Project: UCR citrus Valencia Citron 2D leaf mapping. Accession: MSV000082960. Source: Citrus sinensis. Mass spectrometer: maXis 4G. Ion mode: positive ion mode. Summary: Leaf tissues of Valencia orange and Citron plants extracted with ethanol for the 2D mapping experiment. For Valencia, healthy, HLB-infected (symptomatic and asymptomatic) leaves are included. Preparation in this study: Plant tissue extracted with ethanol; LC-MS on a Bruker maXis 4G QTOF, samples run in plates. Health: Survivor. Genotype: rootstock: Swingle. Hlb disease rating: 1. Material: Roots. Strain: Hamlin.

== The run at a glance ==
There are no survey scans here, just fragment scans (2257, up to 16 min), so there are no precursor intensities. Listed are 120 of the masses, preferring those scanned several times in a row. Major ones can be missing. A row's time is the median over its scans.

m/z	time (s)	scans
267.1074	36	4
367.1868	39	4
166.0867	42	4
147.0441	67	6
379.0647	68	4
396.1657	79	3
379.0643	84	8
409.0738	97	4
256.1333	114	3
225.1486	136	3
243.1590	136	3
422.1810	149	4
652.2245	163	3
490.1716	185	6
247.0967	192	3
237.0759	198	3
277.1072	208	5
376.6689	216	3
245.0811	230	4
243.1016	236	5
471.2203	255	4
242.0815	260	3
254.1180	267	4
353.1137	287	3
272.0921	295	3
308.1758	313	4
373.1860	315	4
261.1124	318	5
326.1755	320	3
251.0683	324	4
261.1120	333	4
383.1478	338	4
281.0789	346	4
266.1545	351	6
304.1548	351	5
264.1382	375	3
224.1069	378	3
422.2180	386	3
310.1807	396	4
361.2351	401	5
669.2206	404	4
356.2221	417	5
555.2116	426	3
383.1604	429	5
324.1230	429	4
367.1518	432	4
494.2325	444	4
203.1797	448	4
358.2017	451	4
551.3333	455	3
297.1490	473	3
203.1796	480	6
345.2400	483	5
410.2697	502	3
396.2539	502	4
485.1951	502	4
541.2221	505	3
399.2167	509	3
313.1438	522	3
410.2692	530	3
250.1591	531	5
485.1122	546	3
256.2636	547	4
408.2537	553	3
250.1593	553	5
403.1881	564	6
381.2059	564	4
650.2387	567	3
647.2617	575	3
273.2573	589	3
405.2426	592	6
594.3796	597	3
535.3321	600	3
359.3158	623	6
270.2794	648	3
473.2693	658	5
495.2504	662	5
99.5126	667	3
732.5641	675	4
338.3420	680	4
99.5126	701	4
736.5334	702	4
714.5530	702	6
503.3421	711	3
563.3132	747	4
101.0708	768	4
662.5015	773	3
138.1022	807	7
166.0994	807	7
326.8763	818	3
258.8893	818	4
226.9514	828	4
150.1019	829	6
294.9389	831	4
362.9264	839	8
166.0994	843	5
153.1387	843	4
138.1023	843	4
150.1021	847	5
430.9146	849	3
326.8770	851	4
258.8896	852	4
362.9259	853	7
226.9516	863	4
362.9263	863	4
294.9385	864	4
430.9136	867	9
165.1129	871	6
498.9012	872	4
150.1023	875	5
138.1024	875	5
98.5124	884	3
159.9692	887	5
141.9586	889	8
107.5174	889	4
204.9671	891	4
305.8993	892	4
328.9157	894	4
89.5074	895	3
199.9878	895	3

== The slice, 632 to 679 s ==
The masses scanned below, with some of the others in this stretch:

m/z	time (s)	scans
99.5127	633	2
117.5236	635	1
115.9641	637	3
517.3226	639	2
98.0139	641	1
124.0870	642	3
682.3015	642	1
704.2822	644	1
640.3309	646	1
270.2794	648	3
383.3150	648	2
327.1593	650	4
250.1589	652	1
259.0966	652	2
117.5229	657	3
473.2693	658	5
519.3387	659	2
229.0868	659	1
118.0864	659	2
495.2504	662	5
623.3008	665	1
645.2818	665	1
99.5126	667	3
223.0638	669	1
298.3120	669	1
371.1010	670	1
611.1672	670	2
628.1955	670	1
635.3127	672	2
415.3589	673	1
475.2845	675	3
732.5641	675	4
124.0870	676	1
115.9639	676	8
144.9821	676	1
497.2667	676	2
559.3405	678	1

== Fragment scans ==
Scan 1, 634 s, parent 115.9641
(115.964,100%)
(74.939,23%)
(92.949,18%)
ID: Likely inorganic or metal-containing ion. A better scan would help confirm this.

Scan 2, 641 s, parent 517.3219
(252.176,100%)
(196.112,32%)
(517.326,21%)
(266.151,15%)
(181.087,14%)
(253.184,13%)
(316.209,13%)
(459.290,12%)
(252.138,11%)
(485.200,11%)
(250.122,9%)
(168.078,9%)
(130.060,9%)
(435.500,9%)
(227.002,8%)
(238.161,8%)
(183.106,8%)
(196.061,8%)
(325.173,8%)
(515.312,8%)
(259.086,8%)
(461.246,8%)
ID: C36H41N2O+; most likely C36H40N2O as [M+H]+. No structure assigned. A better scan would help confirm this.
Peak assignments: 196.112: C14H14N+; 238.161: C17H20N+; 250.122: C17H16NO+; 252.138: C17H18NO+; 252.176: C18H22N+; 259.086: C17H11N2O+; 316.209: C23H26N+; 517.326: precursor

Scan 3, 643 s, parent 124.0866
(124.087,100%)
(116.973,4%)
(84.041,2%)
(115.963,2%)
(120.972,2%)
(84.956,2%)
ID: Tentative composition C6H10N3+.

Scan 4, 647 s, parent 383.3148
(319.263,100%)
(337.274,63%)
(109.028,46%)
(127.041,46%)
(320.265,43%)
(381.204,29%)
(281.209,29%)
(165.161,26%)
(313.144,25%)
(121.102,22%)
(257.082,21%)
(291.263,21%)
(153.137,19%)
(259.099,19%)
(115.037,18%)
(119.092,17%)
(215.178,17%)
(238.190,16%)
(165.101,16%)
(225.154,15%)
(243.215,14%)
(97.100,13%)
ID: Precursor loses C2H6O to 337.274. By mass alone: 121.102 C9H13+.

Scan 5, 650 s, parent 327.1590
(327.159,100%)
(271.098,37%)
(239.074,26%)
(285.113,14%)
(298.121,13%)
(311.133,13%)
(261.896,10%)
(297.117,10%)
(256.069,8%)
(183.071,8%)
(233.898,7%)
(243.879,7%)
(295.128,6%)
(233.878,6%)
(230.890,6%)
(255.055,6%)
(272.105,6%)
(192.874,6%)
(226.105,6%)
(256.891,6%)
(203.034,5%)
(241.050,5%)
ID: Tentative composition C20H23O4+.

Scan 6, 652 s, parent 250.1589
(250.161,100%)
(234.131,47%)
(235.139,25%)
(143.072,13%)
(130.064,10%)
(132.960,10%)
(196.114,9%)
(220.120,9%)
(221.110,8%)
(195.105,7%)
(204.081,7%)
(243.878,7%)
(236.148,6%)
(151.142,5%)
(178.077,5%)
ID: The ion is C18H20N+. A better scan would help confirm this.

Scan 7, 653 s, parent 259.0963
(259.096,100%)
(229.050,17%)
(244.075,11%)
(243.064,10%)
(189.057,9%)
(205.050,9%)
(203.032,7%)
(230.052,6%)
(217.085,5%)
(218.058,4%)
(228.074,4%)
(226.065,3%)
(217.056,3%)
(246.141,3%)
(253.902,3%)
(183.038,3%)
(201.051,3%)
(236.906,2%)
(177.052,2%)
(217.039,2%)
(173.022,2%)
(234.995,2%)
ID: The ion is C15H15O4+.
Peak assignments: 203.032: C11H7O4+; 205.050: C11H9O4+; 217.085: C13H13O3+; 229.050: C13H9O4+; 243.064: C14H11O4+; 259.096: precursor

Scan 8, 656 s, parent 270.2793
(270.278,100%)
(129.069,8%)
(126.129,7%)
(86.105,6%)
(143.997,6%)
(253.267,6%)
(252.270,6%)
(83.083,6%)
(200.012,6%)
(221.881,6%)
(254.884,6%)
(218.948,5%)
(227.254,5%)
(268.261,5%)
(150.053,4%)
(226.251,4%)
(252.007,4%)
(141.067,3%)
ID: Tentative composition C17H36NO+.

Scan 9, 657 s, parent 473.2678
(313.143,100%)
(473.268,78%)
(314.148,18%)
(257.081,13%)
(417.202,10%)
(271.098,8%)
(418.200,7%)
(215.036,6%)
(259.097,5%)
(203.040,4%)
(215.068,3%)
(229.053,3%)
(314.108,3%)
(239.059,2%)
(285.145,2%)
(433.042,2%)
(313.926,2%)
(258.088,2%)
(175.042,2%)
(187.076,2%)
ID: Formula candidates: C23H41N2O6S+, score 0.12.

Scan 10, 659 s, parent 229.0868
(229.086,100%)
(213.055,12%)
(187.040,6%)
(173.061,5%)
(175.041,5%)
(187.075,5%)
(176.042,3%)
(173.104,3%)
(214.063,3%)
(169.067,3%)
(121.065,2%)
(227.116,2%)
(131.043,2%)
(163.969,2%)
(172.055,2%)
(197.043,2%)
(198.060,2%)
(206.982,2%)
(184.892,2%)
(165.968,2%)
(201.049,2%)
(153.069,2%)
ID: Tentative composition C14H13O3+.
Peak assignments: 121.065: C8H9O+; 153.069: C12H9+; 173.061: C11H9O2+; 175.041: C10H7O3+; 187.040: C11H7O3+; 187.075: C12H11O2+; 213.055: C13H9O3+; 229.086: precursor
Chance of each structure: Seselin, CC1(C)C=Cc2c(ccc3ccc(=O)oc23)O1 as [M+H]+ (0.21); 3-ethenyl-6-hydroxy-2-[(Z)-prop-1-enyl]chromen-4-one, C=Cc1c(C=CC)oc2ccc(O)cc2c1=O as [M+H]+ (0.06); Marmesin, CC(C)(O)C1Cc2cc3ccc(=O)oc3cc2O1 as [M+H-H2O]+ (0.05); something else (0.68)

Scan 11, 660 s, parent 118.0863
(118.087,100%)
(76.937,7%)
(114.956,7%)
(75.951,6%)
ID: The ion is C5H12NO2+.

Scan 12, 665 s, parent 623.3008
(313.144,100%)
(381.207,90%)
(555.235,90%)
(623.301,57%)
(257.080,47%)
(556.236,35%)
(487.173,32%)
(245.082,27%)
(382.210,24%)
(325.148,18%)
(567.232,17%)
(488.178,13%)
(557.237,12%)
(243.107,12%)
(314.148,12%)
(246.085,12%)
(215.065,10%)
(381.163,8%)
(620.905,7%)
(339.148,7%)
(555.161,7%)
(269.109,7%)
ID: C39H43O7+; most likely C39H42O7 as [M+H]+. No structure assigned.
Peak assignments: 245.082: C14H13O4+; 257.080: C15H13O4+; 313.144: C19H21O4+; 381.207: C24H29O4+; 487.173: C29H27O7+; 555.235: C34H35O7+; 623.301: precursor

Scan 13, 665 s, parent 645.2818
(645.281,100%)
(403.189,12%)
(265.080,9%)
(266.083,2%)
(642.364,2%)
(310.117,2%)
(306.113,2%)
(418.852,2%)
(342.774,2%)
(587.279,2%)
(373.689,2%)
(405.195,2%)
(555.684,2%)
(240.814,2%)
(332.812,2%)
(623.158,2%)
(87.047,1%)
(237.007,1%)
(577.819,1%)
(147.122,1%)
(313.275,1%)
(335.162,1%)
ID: Comes out with scan 12, and the two masses fit one molecule, C39H42O7, as [M+H]+ there and [M+Na]+ here. So this ion is probably C39H42NaO7+.

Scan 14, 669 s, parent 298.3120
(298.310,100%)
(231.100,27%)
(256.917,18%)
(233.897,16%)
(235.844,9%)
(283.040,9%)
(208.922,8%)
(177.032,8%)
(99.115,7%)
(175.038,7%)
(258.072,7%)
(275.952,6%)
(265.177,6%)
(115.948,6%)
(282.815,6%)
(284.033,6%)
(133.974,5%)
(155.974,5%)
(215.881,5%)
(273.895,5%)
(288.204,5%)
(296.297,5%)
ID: Tentative composition C19H40NO+. A better scan would help confirm this.

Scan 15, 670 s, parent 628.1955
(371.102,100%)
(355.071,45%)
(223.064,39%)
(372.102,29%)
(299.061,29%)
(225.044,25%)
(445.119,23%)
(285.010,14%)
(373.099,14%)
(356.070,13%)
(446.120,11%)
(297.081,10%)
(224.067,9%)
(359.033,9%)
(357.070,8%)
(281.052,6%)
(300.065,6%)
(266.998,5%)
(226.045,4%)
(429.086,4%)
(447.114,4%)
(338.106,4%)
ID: Likely siloxane background ion.

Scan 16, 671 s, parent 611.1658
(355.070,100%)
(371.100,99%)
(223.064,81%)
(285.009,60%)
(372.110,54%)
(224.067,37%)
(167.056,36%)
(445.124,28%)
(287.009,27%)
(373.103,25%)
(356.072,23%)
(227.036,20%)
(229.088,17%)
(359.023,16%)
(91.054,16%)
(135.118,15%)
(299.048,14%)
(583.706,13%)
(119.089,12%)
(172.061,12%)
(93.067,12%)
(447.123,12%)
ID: By mass alone: 135.118 C10H15+, 91.054 C7H7+.

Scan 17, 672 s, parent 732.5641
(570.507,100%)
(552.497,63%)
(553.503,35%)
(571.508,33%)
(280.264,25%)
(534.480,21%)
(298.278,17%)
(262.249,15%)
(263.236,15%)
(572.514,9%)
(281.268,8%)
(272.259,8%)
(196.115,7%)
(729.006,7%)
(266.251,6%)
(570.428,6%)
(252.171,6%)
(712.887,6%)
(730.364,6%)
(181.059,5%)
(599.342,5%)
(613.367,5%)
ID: C40H78NO10+; most likely C40H77NO10 as [M+H]+. No structure assigned. Class: Sphingolipids.
Peak assignments: 263.236: C18H31O+; 272.259: C16H34NO2+; 280.264: C18H34NO+; 552.497: C34H66NO4+; 553.503: C38H65O2+; 570.507: C34H68NO5+

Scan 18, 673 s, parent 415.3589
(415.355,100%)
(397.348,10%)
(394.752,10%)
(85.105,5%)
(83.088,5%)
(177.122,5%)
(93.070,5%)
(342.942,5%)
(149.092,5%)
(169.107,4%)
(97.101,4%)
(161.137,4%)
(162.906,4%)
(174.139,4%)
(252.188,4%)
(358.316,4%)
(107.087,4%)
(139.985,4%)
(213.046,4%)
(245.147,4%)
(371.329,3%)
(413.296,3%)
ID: Tentative composition C28H47O2+. A better scan would help confirm this.

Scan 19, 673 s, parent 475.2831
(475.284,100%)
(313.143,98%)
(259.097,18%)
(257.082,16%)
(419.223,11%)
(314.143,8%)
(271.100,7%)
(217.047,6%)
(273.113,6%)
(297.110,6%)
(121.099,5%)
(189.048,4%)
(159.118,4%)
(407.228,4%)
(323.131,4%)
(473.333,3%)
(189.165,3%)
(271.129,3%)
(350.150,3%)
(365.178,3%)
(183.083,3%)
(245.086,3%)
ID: Formula candidates: C23H43N2O6S+, score 0.16. Precursor loses C4H8 to 419.223.

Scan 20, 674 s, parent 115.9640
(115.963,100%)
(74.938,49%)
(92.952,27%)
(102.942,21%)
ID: Likely inorganic or metal-containing ion.

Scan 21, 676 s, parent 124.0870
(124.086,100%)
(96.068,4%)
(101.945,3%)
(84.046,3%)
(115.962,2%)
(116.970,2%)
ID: Tentative composition C6H10N3+.

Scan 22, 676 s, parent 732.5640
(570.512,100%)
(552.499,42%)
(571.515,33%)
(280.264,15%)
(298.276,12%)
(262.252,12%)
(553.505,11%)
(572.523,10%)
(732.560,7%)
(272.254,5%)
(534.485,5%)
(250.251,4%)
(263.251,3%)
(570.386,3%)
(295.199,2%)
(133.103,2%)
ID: C40H78NO10+; most likely C40H77NO10 as [M+H]+. No structure assigned. Class: Sphingolipids.
Peak assignments: 250.251: C17H32N+; 262.252: C18H32N+; 280.264: C18H34NO+; 298.276: C18H36NO2+; 534.485: C34H64NO3+; 552.499: C34H66NO4+; 570.512: C34H68NO5+; 572.523: C34H70NO5+; 732.560: precursor

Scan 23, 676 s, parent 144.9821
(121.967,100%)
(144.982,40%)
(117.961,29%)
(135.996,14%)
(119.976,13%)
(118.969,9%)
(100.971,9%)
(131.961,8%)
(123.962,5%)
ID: Likely inorganic or metal-containing ion.

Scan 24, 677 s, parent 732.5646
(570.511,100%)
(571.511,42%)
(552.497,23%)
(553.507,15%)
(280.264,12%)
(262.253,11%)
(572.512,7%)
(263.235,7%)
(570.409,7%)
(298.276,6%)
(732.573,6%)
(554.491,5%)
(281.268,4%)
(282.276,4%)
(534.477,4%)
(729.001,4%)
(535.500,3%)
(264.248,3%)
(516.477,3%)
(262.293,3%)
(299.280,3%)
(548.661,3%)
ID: C40H78NO10+; most likely C40H77NO10 as [M+H]+. No structure assigned. Class: Sphingolipids.
Peak assignments: 262.253: C18H32N+; 263.235: C18H31O+; 280.264: C18H34NO+; 298.276: C18H36NO2+; 534.477: C30H64NO6+; 552.497: C34H66NO4+; 554.491: C37H64NO2+; 570.511: C34H68NO5+

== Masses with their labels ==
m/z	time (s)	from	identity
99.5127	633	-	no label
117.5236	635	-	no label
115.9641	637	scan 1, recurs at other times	probably an inorganic or metal-containing ion (perhaps background, or a peak's tail)
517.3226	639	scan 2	probably C36H40N2O [M+H]+
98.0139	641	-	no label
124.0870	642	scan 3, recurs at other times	tentatively C6H10N3+ (perhaps background, or a peak's tail)
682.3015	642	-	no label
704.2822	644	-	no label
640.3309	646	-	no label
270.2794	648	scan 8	tentatively C17H36NO+
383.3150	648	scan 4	no label
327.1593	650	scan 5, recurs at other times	tentatively C20H23O4+ (perhaps background, or a peak's tail)
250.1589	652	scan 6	probably C18H20N+
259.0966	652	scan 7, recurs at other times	C15H15O4+ (perhaps background, or a peak's tail)
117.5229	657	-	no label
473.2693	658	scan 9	no label
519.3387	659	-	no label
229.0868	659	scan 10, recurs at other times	tentatively C14H13O3+ (perhaps background, or a peak's tail)
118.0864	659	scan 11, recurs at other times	probably C5H12NO2+ (perhaps background, or a peak's tail)
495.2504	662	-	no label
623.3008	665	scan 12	probably C39H42O7 [M+H]+
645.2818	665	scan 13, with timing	probably [M+Na]+ of the molecule that gives 623.3008 (C39H42O7)
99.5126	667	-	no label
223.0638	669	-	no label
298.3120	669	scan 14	tentatively C19H40NO+
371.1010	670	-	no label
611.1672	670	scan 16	no label
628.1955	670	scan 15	probably a siloxane background ion
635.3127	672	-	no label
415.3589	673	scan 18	tentatively C28H47O2+
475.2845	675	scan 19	no label
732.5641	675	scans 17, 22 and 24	probably C40H77NO10 [M+H]+
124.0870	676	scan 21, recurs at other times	tentatively C6H10N3+ (perhaps background, or a peak's tail)
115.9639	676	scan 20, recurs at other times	probably an inorganic or metal-containing ion (perhaps background, or a peak's tail)
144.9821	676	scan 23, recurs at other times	probably an inorganic or metal-containing ion (perhaps background, or a peak's tail)
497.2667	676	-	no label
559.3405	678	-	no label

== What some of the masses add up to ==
- At 665 s, 2 masses probably come from one molecule, C39H42O7: 623.3008 [M+H]+ and 645.2818 [M+Na]+.